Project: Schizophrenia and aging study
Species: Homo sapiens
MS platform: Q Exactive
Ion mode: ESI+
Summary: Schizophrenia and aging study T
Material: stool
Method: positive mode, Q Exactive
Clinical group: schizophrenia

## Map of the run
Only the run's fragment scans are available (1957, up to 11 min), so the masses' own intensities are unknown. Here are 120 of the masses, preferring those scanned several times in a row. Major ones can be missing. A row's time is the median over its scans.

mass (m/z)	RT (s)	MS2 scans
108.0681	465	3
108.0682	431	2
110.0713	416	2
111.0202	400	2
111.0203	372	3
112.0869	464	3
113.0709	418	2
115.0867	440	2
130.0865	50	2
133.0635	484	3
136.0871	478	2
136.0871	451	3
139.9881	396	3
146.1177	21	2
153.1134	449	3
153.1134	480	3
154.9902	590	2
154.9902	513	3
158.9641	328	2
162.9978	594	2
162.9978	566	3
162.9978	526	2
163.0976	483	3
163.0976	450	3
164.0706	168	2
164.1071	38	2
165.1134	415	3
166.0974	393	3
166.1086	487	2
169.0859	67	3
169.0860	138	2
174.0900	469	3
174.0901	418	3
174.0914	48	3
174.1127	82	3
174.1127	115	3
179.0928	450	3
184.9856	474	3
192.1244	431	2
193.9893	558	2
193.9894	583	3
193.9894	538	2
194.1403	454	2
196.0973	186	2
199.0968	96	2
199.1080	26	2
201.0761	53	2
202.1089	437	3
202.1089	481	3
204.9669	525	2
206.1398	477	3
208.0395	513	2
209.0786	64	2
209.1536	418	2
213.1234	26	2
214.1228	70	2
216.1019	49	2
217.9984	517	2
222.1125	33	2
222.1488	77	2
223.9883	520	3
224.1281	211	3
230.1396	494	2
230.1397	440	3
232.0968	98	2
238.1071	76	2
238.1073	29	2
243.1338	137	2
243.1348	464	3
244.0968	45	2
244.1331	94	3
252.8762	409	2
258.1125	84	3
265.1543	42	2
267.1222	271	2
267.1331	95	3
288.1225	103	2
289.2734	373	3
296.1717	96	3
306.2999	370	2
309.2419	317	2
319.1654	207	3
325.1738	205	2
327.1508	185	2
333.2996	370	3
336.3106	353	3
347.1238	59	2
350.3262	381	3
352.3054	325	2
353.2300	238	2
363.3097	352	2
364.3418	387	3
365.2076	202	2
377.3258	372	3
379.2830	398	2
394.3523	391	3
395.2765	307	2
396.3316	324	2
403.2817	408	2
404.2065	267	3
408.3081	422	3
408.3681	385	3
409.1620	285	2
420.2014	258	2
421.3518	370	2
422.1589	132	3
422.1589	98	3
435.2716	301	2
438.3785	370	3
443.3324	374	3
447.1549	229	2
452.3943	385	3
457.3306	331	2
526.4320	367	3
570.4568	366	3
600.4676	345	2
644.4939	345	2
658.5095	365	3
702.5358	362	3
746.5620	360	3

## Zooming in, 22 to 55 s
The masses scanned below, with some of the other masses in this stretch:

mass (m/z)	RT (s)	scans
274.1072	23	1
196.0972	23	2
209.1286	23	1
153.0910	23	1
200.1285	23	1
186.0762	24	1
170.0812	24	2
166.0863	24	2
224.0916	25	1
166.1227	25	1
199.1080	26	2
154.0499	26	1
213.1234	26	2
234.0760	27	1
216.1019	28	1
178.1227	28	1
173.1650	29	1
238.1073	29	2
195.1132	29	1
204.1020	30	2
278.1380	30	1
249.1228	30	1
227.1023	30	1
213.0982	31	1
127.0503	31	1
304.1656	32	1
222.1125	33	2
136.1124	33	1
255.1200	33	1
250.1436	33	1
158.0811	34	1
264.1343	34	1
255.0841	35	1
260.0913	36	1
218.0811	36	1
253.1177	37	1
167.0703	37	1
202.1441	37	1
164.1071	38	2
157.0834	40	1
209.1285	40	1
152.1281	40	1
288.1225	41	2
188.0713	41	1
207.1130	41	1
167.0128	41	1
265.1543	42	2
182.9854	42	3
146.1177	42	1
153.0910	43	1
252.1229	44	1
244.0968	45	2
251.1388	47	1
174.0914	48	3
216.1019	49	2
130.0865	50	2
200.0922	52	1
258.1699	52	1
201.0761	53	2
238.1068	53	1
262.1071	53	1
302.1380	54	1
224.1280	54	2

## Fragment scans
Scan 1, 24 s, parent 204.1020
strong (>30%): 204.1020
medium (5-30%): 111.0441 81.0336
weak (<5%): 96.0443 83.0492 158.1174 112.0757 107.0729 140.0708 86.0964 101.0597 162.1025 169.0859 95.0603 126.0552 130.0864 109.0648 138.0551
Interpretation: The ion is C12H14NO2+.
Peak assignments:
- 204.1020: C12H14NO2+ (precursor)
- 140.0708: C7H10NO2+
- 138.0551: C7H8NO2+
- 126.0552: C6H8NO2+
- 112.0757: C6H10NO+
- 111.0441: C6H7O2+
- 109.0648: C7H9O+
- 107.0729: C7H9N+•
- 101.0597: C5H9O2+
- 96.0443: C5H6NO+
- 83.0492: C5H7O+
- 81.0336: C5H5O+

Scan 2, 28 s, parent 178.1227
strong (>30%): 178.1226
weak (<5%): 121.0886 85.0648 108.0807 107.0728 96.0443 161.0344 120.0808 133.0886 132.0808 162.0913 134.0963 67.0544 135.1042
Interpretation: The ion is C11H16NO+.
Peak assignments:
- 178.1226: C11H16NO+ (precursor)
- 162.0913: C10H12NO+
- 135.1042: C9H13N+•
- 134.0963: C9H12N+
- 132.0808: C9H10N+
- 121.0886: C8H11N+•
- 120.0808: C8H10N+
- 108.0807: C7H10N+
- 107.0728: C7H9N+•
- 96.0443: C5H6NO+
- 85.0648: C5H9O+
- 67.0544: C5H7+

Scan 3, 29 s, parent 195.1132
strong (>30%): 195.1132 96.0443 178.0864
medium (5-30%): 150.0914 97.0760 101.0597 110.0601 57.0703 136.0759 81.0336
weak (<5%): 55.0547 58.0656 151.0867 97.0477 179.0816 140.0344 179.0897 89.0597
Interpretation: The ion is C10H15N2O2+.
Peak assignments:
- 195.1132: C10H15N2O2+ (precursor)
- 179.0816: C9H11N2O2+
- 178.0864: C10H12NO2+
- 151.0867: C8H11N2O+
- 150.0914: C9H12NO+
- 136.0759: C8H10NO+
- 110.0601: C6H8NO+
- 101.0597: C5H9O2+
- 97.0760: C5H9N2+
- 96.0443: C5H6NO+
- 81.0336: C5H5O+
- 58.0656: C3H8N+
- 57.0703: C4H9+
- 55.0547: C4H7+

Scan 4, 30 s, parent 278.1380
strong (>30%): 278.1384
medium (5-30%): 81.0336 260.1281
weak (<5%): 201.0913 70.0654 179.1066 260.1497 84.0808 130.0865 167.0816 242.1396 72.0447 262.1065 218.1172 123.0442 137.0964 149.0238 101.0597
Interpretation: The ion is C15H20NO4+.
Peak assignments:
- 278.1384: C15H20NO4+ (precursor)
- 260.1281: C15H18NO3+
- 218.1172: C13H16NO2+
- 201.0913: C13H13O2+
- 179.1066: C11H15O2+
- 149.0238: C8H5O3+
- 137.0964: C9H13O+
- 130.0865: C6H12NO2+
- 123.0442: C7H7O2+
- 101.0597: C5H9O2+
- 84.0808: C5H10N+
- 81.0336: C5H5O+
- 72.0447: C3H6NO+
- 70.0654: C4H8N+

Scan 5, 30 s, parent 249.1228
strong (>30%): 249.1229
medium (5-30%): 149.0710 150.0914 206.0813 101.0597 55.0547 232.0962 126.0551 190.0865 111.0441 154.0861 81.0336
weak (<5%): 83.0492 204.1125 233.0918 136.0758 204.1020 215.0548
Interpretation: The ion is C13H17N2O3+.
Peak assignments:
- 249.1229: C13H17N2O3+ (precursor)
- 233.0918: C12H13N2O3+
- 232.0962: C13H14NO3+
- 206.0813: C11H12NO3+
- 204.1020: C12H14NO2+
- 190.0865: C11H12NO2+
- 154.0861: C8H12NO2+
- 150.0914: C9H12NO+
- 149.0710: C8H9N2O+
- 136.0758: C8H10NO+
- 126.0551: C6H8NO2+
- 111.0441: C6H7O2+
- 101.0597: C5H9O2+
- 83.0492: C5H7O+
- 81.0336: C5H5O+
- 55.0547: C4H7+

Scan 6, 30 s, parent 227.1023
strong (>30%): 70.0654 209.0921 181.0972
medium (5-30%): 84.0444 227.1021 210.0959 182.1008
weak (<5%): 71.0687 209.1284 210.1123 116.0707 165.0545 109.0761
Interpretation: The ion is C10H15N2O4+.
Peak assignments:
- 227.1021: C10H15N2O4+ (precursor)
- 209.0921: C10H13N2O3+
- 181.0972: C9H13N2O2+
- 84.0444: C4H6NO+
- 70.0654: C4H8N+

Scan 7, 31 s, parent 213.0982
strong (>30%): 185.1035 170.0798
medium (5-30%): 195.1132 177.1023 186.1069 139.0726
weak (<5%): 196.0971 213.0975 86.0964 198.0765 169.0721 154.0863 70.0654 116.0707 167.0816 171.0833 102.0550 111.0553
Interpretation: Likely formula C8H12N4O3 ([M+H]+, ion C8H13N4O3+). Likely class: Diazines.
Candidates for C8H12N4O3 [M+H]+, with the chance of each:
- 0.42 CN(C=O)c1c(N)n(C)c(=O)n(C)c1=O
- 0.03 COc1nc(N)nc(OC)c1N(C)C=O (in silico)
- 0.55 not listed
Peak assignments:
- 213.0975: C8H13N4O3+ (precursor)
- 185.1035: C7H13N4O2+
- 170.0798: C6H10N4O2+•

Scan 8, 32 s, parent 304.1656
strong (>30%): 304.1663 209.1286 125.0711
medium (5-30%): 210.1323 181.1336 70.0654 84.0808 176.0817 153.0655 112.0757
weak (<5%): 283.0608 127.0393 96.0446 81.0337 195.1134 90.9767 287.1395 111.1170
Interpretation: Ion formula probably C16H22N3O3+.
Peak assignments:
- 304.1663: C16H22N3O3+ (precursor)
- 209.1286: C11H17N2O2+
- 195.1134: C10H15N2O2+
- 181.1336: C10H17N2O+
- 176.0817: C9H10N3O+
- 153.0655: C7H9N2O2+
- 127.0393: C6H7O3+
- 125.0711: C6H9N2O+
- 112.0757: C6H10NO+
- 96.0446: C5H6NO+
- 84.0808: C5H10N+
- 81.0337: C5H5O+
- 70.0654: C4H8N+

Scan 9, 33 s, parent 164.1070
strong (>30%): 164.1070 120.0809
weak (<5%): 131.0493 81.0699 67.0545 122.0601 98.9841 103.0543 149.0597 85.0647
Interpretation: The ion is C10H14NO+.
Candidates for C10H15NO2 [M+H-H2O]+, with the chance of each:
- 0.18 N-Phenyldiethanolamine, OCCN(CCO)c1ccccc1
- 0.82 not listed
Peak assignments:
- 164.1070: C10H14NO+ (precursor)
- 120.0809: C8H10N+
- 81.0699: C6H9+
- 67.0545: C5H7+

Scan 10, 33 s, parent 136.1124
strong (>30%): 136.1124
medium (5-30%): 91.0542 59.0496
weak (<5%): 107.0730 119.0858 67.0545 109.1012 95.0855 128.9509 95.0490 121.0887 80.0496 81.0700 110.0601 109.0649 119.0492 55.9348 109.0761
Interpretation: The ion is C9H14N+.
Peak assignments:
- 136.1124: C9H14N+ (precursor)
- 121.0887: C8H11N+•
- 119.0858: C9H11+
- 109.1012: C8H13+
- 107.0730: C7H9N+•
- 95.0855: C7H11+
- 91.0542: C7H7+
- 81.0700: C6H9+
- 80.0496: C5H6N+
- 67.0545: C5H7+

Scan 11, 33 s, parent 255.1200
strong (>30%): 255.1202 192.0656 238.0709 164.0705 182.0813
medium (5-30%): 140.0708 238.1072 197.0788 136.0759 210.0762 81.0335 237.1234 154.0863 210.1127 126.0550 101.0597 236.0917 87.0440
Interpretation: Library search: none. Formula: undetermined. Fragments with one fitting formula: 136.0759 C8H10NO+, 101.0597 C5H9O2+, 87.0440 C4H7O2+. Commonly read as 136.0759 (tyrosine immonium), though other structures fit.

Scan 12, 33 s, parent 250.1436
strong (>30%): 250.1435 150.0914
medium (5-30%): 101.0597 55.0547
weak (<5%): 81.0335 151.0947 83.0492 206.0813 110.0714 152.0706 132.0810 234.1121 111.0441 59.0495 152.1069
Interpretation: The ion is C14H20NO3+.
Peak assignments:
- 250.1435: C14H20NO3+ (precursor)
- 206.0813: C11H12NO3+
- 152.0706: C8H10NO2+
- 150.0914: C9H12NO+
- 101.0597: C5H9O2+
- 83.0492: C5H7O+
- 81.0335: C5H5O+
- 55.0547: C4H7+

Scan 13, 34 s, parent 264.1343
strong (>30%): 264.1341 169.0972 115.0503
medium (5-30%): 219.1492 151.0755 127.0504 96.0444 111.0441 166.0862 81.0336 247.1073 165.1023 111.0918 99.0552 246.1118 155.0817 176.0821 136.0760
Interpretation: Ion formula probably C13H18N3O3+.
Peak assignments:
- 264.1341: C13H18N3O3+ (precursor)
- 247.1073: C13H15N2O3+
- 176.0821: C9H10N3O+
- 169.0972: C8H13N2O2+
- 166.0862: C9H12NO2+
- 165.1023: C9H13N2O+
- 155.0817: C7H11N2O2+
- 151.0755: C9H11O2+
- 136.0760: C8H10NO+
- 127.0504: C5H7N2O2+
- 115.0503: C4H7N2O2+
- 111.0918: C6H11N2+
- 111.0441: C6H7O2+
- 99.0552: C4H7N2O+
- 96.0444: C5H6NO+
- 81.0336: C5H5O+

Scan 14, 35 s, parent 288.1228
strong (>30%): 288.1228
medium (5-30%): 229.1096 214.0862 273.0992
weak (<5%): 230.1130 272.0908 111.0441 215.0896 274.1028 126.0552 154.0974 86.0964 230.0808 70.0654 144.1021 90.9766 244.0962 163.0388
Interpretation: Ion formula probably C16H18NO4+.
Peak assignments:
- 288.1228: C16H18NO4+ (precursor)
- 273.0992: C15H15NO4+•
- 272.0908: C15H14NO4+
- 229.1096: C14H15NO2+•
- 214.0862: C13H12NO2+
- 111.0441: C6H7O2+

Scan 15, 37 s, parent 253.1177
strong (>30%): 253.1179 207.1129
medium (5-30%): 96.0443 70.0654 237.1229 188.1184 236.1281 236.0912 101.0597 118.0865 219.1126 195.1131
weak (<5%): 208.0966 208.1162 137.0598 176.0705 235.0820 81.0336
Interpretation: The ion is C12H17N2O4+.
Peak assignments:
- 253.1179: C12H17N2O4+ (precursor)
- 236.0912: C12H14NO4+
- 208.0966: C11H14NO3+
- 207.1129: C11H15N2O2+
- 195.1131: C10H15N2O2+
- 176.0705: C10H10NO2+
- 137.0598: C8H9O2+
- 118.0865: C5H12NO2+
- 101.0597: C5H9O2+
- 96.0443: C5H6NO+
- 81.0336: C5H5O+
- 70.0654: C4H8N+

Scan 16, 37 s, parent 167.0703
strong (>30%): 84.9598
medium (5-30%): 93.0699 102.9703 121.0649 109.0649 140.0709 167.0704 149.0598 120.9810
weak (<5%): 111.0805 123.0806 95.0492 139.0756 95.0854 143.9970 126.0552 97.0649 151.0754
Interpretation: The ion is C9H11O3+. Much of the strong signal is not assigned to this ion.

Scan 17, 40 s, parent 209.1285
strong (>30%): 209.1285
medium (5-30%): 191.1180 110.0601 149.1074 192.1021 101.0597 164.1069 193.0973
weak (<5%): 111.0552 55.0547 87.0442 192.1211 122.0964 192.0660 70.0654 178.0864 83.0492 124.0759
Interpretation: Ion formula probably C11H17N2O2+.
Peak assignments:
- 209.1285: C11H17N2O2+ (precursor)
- 193.0973: C10H13N2O2+
- 192.1021: C11H14NO2+
- 191.1180: C11H15N2O+
- 178.0864: C10H12NO2+
- 164.1069: C10H14NO+
- 149.1074: C9H13N2+
- 124.0759: C7H10NO+
- 122.0964: C8H12N+
- 111.0552: C5H7N2O+
- 110.0601: C6H8NO+
- 101.0597: C5H9O2+
- 87.0442: C4H7O2+
- 83.0492: C5H7O+
- 70.0654: C4H8N+
- 55.0547: C4H7+

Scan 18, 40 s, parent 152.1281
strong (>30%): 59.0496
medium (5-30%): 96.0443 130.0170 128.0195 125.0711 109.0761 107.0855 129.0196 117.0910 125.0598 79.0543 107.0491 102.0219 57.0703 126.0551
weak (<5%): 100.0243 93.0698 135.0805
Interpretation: Likely formula C6H14O3 ([M+NH4]+, ion C6H18NO3+). Likely class: Organooxygen compounds.
Candidates for C6H14O3 [M+NH4]+, with the chance of each:
- 0.12 poly(propylene glycol) macromolecule, CC(O)COC(C)CO
- 0.07 1,1'-oxydi-2-propanol, CC(O)COCC(C)O
- 0.81 not listed
Peak assignments:
- 117.0910: C6H13O2+
- 59.0496: C3H7O+
- 57.0703: C4H9+

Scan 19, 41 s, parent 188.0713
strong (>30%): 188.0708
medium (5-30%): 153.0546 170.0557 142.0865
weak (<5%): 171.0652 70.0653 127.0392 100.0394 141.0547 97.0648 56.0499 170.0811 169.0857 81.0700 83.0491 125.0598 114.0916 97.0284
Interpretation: Ion formula probably C11H10NO2+. Possibly formed in the source.

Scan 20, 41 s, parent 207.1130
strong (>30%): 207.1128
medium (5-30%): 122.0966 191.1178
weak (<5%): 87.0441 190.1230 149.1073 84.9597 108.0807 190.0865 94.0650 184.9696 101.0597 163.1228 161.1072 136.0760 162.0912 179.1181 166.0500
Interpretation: The ion is C11H15N2O2+.
Peak assignments:
- 207.1128: C11H15N2O2+ (precursor)
- 190.0865: C11H12NO2+
- 179.1181: C10H15N2O+
- 163.1228: C10H15N2+
- 162.0912: C10H12NO+
- 161.1072: C10H13N2+
- 149.1073: C9H13N2+
- 136.0760: C8H10NO+
- 122.0966: C8H12N+
- 108.0807: C7H10N+
- 101.0597: C5H9O2+
- 94.0650: C6H8N+
- 87.0441: C4H7O2+

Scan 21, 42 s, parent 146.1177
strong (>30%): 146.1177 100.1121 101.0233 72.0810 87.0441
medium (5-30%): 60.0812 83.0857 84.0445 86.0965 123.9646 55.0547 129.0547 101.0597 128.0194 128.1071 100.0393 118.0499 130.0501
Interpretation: The ion is C7H16NO2+.
Peak assignments:
- 146.1177: C7H16NO2+ (precursor)
- 128.1071: C7H14NO+
- 101.0597: C5H9O2+
- 100.1121: C6H14N+
- 87.0441: C4H7O2+
- 86.0965: C5H12N+
- 84.0445: C4H6NO+
- 83.0857: C6H11+
- 72.0810: C4H10N+
- 60.0812: C3H10N+
- 55.0547: C4H7+

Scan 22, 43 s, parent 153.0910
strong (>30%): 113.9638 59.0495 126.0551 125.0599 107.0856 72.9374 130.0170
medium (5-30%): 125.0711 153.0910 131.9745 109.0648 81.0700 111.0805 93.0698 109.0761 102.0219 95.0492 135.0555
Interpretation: Likely formula C9H12O2 ([M+H]+, ion C9H13O2+).

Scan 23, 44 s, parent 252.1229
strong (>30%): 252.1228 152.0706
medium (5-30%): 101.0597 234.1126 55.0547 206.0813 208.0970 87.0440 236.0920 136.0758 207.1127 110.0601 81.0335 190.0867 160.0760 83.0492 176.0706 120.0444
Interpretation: Likely formula C13H17NO4 ([M+H]+, ion C13H18NO4+).
Peak assignments:
- 252.1228: C13H18NO4+ (precursor)
- 236.0920: C12H14NO4+
- 234.1126: C13H16NO3+
- 208.0970: C11H14NO3+
- 206.0813: C11H12NO3+
- 190.0867: C11H12NO2+
- 176.0706: C10H10NO2+
- 160.0760: C10H10NO+
- 152.0706: C8H10NO2+
- 136.0758: C8H10NO+
- 120.0444: C7H6NO+
- 110.0601: C6H8NO+
- 101.0597: C5H9O2+
- 87.0440: C4H7O2+
- 83.0492: C5H7O+
- 81.0335: C5H5O+
- 55.0547: C4H7+

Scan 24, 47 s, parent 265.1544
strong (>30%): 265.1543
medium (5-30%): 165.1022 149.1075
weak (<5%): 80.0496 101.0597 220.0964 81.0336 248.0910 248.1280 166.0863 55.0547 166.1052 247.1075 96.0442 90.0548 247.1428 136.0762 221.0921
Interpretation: The ion is C14H21N2O3+.
Peak assignments:
- 265.1543: C14H21N2O3+ (precursor)
- 248.1280: C14H18NO3+
- 221.0921: C11H13N2O3+
- 220.0964: C12H14NO3+
- 166.0863: C9H12NO2+
- 165.1022: C9H13N2O+
- 149.1075: C9H13N2+
- 136.0762: C8H10NO+
- 101.0597: C5H9O2+
- 96.0442: C5H6NO+
- 90.0548: C3H8NO2+
- 81.0336: C5H5O+
- 80.0496: C5H6N+
- 55.0547: C4H7+

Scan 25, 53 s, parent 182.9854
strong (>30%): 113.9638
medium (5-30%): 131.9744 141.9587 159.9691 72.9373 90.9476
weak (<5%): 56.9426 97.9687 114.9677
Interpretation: Likely inorganic or metal-containing ion.

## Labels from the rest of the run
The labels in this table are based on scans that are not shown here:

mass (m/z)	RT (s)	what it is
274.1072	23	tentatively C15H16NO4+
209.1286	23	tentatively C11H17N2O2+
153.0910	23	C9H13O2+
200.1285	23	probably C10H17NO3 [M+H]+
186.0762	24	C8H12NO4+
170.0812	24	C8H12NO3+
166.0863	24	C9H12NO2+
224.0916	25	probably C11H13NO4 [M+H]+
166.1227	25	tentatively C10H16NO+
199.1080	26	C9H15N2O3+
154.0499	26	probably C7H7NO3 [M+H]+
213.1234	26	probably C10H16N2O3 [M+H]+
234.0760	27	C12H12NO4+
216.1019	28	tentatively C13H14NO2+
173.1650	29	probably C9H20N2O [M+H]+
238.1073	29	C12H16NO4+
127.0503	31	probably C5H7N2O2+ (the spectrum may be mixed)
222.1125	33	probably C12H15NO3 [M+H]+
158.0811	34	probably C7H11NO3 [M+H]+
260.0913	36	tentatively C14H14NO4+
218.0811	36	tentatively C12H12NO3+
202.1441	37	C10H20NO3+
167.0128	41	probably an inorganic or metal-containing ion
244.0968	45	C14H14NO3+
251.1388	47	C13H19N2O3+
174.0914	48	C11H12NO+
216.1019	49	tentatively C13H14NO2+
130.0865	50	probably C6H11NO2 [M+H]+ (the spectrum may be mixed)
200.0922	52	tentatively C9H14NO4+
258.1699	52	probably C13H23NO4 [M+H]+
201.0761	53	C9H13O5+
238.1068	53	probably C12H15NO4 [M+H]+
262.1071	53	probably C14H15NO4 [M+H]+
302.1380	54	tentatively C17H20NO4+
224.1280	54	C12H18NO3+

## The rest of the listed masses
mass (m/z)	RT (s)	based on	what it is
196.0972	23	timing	probably [M+H-NH3]+ of the molecule that gives 213.1234 (C10H16N2O3)
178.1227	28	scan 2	C11H16NO+
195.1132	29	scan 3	C10H15N2O2+
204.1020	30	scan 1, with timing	probably [M+H-H2O]+ of the molecule that gives 222.1125 (C12H15NO3)
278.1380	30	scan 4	C15H20NO4+
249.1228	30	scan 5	C13H17N2O3+
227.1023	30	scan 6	C10H15N2O4+
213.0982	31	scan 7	probably C8H12N4O3 [M+H]+
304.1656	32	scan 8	tentatively C16H22N3O3+
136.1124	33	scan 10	C9H14N+
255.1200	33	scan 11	unlabelled
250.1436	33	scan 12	C14H20NO3+
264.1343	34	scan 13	tentatively C13H18N3O3+
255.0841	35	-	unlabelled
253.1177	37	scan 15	C12H17N2O4+
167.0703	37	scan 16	probably C9H11O3+ (the spectrum may be mixed)
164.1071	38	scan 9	C10H14NO+
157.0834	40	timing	probably [M+Na]+ of the molecule that gives 152.1281 (C6H14O3)
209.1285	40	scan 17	tentatively C11H17N2O2+
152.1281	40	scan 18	probably C6H14O3 [M+NH4]+
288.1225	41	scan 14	tentatively C16H18NO4+
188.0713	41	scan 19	tentatively C11H10NO2+
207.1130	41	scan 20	C11H15N2O2+
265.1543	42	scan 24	C14H21N2O3+
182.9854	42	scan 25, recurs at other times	probably an inorganic or metal-containing ion (perhaps background, or a peak's tail)
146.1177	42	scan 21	C7H16NO2+
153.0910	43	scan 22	probably C9H12O2 [M+H]+
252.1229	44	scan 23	probably C13H17NO4 [M+H]+

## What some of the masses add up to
- At 26 s, 2 masses probably come from one molecule, C10H16N2O3: 213.1234 [M+H]+ and 196.0972 [M+H-NH3]+.
- At 33 s, 2 masses probably come from one molecule, C12H15NO3: 222.1125 [M+H]+ and 204.1020 [M+H-H2O]+.
- At 40 s, 2 masses probably come from one molecule, C6H14O3: 152.1281 [M+NH4]+ and 157.0834 [M+Na]+.